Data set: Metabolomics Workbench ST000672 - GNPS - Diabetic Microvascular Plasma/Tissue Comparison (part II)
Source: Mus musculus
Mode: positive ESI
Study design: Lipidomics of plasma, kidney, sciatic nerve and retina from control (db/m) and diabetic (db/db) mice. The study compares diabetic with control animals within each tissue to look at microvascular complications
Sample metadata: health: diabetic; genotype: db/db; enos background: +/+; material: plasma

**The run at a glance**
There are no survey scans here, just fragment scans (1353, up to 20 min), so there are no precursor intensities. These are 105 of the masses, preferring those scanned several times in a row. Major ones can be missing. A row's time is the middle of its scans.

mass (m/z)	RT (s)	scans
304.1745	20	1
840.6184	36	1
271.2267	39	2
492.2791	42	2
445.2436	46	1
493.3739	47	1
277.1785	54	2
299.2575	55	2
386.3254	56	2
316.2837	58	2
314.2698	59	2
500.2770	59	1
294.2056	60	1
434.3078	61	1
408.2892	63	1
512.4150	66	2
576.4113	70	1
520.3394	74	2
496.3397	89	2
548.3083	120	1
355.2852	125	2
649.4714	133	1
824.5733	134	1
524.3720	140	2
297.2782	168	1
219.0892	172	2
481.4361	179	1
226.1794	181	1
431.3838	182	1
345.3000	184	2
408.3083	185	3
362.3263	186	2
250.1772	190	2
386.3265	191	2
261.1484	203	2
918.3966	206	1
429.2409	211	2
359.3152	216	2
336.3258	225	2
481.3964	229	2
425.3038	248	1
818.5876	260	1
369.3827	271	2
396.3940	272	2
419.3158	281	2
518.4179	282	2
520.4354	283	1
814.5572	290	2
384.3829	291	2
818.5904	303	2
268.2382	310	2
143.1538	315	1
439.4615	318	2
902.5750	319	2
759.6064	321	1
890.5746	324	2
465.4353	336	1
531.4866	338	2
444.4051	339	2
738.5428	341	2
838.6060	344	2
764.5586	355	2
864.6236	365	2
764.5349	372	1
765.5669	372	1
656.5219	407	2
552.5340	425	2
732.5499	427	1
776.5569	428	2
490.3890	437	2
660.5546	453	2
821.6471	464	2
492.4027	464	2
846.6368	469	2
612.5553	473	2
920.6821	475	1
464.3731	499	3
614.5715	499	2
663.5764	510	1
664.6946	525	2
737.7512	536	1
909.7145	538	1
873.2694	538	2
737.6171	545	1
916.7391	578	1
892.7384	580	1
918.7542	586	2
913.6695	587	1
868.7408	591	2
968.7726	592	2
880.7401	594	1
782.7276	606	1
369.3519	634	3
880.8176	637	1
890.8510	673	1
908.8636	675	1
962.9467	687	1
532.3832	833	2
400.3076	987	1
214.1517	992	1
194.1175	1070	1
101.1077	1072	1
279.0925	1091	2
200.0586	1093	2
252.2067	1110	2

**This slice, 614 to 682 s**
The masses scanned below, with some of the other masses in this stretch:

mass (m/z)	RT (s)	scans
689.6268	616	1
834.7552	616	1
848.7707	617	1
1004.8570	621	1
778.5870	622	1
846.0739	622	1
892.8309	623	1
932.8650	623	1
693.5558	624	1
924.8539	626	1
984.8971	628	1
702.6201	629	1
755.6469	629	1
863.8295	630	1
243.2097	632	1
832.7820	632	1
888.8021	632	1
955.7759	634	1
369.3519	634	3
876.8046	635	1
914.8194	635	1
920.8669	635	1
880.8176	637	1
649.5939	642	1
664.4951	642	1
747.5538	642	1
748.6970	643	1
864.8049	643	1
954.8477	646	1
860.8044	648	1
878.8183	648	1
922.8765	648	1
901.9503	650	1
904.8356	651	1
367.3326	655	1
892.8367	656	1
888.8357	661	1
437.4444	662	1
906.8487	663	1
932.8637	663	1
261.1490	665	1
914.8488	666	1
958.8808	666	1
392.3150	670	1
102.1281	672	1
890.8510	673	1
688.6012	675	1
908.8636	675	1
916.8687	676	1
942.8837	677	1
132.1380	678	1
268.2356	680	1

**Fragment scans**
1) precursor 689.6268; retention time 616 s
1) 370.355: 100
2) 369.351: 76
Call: Tentative composition C48H81O2+.

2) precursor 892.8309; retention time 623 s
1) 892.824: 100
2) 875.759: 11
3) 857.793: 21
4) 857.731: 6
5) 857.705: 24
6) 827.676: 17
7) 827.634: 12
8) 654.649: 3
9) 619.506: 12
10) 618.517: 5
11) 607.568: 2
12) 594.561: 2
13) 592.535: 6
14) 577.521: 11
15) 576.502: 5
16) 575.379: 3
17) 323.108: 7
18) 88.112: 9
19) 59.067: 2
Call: Tentative composition C56H110NO6+.

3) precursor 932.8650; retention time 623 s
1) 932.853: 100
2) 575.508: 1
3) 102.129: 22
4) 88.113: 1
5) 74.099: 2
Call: Tentative composition C59H114NO6+.
Peak assignments:
575.508 = C37H67O4+

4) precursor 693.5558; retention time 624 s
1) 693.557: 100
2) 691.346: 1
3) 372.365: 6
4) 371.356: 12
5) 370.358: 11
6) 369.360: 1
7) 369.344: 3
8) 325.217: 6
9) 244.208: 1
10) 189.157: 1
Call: Tentative composition C47H74NaO2+. This ion alone may not settle the call.

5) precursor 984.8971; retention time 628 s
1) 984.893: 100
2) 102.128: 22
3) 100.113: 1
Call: Tentative composition C63H118NO6+.

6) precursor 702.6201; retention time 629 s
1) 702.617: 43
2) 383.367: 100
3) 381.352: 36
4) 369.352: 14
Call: [M+NH4]+ of C48H76O2; a weak lead is SE 28:1/20:5, CCC=CCC=CCC=CCC=CCC=CCCCC(=O)OC1CCC2(C)C(=CCC3C2CCC2(C)C(C(C)CCC(C)C(C)C)CCC32)C1 or something close to it. Likely class: Steroids and steroid derivatives.
Peak assignments:
369.352 = C27H45+
381.352 = C28H45+
383.367 = C28H47+
702.617 = precursor

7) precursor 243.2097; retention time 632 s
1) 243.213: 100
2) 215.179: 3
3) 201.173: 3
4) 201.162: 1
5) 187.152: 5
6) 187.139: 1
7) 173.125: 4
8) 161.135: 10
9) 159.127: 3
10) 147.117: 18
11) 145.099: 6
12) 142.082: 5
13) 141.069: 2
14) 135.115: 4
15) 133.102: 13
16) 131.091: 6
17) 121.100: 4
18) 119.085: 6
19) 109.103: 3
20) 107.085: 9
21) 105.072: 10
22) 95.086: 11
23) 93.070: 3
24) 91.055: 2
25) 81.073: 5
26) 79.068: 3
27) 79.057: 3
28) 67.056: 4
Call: The ion is C18H27+. A better scan would help confirm this.

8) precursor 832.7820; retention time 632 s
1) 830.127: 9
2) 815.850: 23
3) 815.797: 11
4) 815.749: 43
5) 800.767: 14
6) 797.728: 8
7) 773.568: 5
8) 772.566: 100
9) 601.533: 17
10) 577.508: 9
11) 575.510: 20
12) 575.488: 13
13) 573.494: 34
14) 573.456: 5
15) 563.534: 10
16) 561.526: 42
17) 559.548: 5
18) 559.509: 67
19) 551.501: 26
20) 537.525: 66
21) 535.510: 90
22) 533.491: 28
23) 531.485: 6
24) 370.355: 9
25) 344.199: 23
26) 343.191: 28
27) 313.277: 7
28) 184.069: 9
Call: Tentative composition C53H102NO5+.
Peak assignments:
533.491 = C35H65O3+
535.510 = C35H67O3+
537.525 = C35H69O3+
551.501 = C35H67O4+
559.509 = C37H67O3+
559.548 = C38H71O2+
561.526 = C37H69O3+
575.488 = C36H65NO4+•
815.749 = C53H99O5+ (NH3 lost)

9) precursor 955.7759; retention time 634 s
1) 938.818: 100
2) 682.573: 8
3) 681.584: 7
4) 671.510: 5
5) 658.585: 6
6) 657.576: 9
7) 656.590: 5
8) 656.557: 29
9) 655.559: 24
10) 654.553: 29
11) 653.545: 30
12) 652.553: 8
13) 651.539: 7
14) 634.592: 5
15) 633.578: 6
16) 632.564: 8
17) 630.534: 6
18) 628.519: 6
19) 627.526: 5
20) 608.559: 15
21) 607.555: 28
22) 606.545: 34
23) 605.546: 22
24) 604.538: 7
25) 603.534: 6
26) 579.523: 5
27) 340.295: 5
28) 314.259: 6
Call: The ion is C61H104NaO6+. This ion alone may not settle the call.

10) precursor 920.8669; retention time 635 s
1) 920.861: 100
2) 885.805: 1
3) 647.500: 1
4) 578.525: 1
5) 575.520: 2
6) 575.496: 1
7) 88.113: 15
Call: Tentative composition C58H114NO6+. A better scan would help confirm this.

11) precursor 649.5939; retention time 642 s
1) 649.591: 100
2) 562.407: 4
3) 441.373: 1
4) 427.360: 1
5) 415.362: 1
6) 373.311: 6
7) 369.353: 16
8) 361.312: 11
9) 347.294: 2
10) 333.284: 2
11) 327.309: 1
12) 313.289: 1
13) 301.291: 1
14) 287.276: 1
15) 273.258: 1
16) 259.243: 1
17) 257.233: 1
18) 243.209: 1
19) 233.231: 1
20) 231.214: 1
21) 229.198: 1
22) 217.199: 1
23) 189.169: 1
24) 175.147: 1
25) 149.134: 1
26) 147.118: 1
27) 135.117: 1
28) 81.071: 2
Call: A weak lead: CE 18:2, C45H76O2, [M+H]+.
Peak assignments:
135.117 = C10H15+
147.118 = C11H15+
149.134 = C11H17+
175.147 = C13H19+
259.243 = C19H31+
273.258 = C20H33+
287.276 = C21H35+
301.291 = C22H37+
313.289 = C23H37+
347.294 = C23H39O2+
361.312 = C24H41O2+
369.353 = C27H45+
373.311 = C25H41O2+
427.360 = C29H47O2+
441.373 = C30H49O2+
649.591 = precursor

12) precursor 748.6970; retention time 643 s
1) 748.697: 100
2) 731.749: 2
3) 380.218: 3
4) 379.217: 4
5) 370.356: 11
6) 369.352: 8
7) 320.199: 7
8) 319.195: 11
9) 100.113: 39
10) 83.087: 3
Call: Tentative composition C51H90NO2+.
Peak assignments:
83.087 = C6H11+
369.352 = C27H45+
748.697 = precursor

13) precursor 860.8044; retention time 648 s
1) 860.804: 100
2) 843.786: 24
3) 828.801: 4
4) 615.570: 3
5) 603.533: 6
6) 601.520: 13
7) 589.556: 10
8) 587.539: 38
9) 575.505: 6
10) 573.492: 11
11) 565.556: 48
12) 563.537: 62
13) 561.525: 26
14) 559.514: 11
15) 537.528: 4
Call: The ion is C55H106NO5+.
Peak assignments:
537.528 = C35H69O3+
561.525 = C37H69O3+
565.556 = C37H73O3+
575.505 = C37H67O4+
587.539 = C39H71O3+
589.556 = C39H73O3+
603.533 = C39H71O4+
615.570 = C41H75O3+
843.786 = C55H103O5+ (NH3 lost)
860.804 = precursor

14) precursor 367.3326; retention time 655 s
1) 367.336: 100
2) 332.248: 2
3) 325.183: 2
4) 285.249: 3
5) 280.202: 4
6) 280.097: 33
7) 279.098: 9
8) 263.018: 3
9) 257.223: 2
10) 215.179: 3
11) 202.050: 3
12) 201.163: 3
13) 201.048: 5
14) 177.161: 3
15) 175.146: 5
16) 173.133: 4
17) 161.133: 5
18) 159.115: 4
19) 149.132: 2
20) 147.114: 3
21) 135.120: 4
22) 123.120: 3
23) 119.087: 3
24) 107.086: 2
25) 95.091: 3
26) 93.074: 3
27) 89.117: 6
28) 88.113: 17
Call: Small ions: 161.133 C12H17+, 149.132 C11H17+, 119.087 C9H11+, 107.086 C8H11+, 88.113 C5H14N+.

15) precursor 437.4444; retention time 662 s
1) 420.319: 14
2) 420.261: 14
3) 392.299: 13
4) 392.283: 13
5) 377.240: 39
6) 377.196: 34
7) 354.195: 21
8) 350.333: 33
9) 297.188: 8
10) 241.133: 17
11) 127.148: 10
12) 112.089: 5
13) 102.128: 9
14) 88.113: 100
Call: Small ions: 127.148 C9H19+, 102.128 C6H16N+, 88.113 C5H14N+.

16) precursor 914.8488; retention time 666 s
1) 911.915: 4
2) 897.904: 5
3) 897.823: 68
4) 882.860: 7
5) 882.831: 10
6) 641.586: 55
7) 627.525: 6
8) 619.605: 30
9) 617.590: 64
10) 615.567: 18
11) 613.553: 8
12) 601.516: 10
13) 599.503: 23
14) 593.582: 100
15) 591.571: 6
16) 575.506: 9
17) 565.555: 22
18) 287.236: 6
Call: The ion is C59H112NO5+.
Peak assignments:
287.236 = C20H31O+
565.555 = C37H73O3+
575.506 = C37H67O4+
591.571 = C39H75O3+
613.553 = C41H73O3+
617.590 = C41H77O3+
619.605 = C41H79O3+
641.586 = C43H77O3+
882.831 = C58H108NO4+ (CH4O lost)
897.823 = C59H109O5+ (NH3 lost)

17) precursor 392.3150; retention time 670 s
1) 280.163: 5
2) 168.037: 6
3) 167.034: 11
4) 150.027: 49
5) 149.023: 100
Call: Tentative composition C24H42NO3+. This spectrum alone may not be enough to confirm it.
Peak assignments:
149.023 = C8H5O3+

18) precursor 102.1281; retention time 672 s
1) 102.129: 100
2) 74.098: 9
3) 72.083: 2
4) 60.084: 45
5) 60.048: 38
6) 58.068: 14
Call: Tentative composition C6H16N+.

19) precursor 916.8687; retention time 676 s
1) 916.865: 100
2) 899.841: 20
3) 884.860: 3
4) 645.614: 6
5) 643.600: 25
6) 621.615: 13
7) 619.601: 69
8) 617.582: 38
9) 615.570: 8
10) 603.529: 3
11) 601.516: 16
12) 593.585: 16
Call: Tentative composition C59H114NO5+.
Peak assignments:
593.585 = C39H77O3+
615.570 = C41H75O3+
619.601 = C41H79O3+
621.615 = C41H81O3+
643.600 = C43H79O3+
899.841 = C59H111O5+ (NH3 lost)
916.865 = precursor

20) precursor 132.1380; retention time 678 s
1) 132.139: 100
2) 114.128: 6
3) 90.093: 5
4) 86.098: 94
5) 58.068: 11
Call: The ion is C7H18NO+. A better scan would help confirm this. Much of the strong signal is not assigned to this ion.

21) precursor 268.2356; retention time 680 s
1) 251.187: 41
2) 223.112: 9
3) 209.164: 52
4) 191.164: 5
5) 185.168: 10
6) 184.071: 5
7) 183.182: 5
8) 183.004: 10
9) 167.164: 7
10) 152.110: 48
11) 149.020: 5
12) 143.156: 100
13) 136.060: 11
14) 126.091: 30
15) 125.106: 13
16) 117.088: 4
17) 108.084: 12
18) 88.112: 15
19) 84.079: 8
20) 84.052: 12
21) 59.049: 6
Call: Small ions: 88.112 C5H14N+, 59.049 C3H7O+.

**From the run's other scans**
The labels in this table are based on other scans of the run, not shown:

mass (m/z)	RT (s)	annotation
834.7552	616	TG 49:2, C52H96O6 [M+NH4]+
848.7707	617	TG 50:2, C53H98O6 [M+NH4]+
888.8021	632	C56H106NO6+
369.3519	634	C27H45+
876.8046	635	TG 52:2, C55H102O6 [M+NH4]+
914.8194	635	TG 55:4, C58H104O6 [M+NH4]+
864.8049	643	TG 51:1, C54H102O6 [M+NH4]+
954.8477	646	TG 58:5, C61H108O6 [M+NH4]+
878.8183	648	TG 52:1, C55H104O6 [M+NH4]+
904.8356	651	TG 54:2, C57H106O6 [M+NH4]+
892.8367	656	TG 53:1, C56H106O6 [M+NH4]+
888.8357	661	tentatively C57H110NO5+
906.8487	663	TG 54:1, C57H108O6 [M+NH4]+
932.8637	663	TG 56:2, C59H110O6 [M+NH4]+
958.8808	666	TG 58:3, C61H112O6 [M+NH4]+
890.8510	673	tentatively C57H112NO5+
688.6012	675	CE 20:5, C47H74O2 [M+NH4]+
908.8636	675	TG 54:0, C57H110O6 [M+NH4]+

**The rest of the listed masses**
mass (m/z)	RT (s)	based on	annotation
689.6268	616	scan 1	tentatively C48H81O2+
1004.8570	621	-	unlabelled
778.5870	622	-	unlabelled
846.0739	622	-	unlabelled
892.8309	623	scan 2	tentatively C56H110NO6+
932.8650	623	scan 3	tentatively C59H114NO6+
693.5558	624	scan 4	tentatively C47H74NaO2+
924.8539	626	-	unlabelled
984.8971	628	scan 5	tentatively C63H118NO6+
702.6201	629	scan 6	tentatively SE 28:1/20:5 or an isomer, C48H76O2 [M+NH4]+
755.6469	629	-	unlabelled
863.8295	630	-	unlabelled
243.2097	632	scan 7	probably C18H27+
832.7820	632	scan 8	tentatively C53H102NO5+
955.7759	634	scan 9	probably C61H104NaO6+
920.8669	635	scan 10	tentatively C58H114NO6+
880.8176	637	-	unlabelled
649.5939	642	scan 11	tentatively CE 18:2, C45H76O2 [M+H]+
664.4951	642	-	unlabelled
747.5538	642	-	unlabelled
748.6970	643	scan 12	tentatively C51H90NO2+
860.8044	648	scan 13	C55H106NO5+
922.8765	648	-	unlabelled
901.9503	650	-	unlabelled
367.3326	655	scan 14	unlabelled
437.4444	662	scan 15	unlabelled
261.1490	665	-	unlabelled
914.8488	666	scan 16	C59H112NO5+
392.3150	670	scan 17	tentatively C24H42NO3+
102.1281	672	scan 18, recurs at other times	tentatively C6H16N+ (perhaps background, or a peak's tail)
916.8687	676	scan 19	tentatively C59H114NO5+
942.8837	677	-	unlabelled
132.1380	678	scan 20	probably C7H18NO+ (the spectrum may be mixed)
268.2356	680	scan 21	unlabelled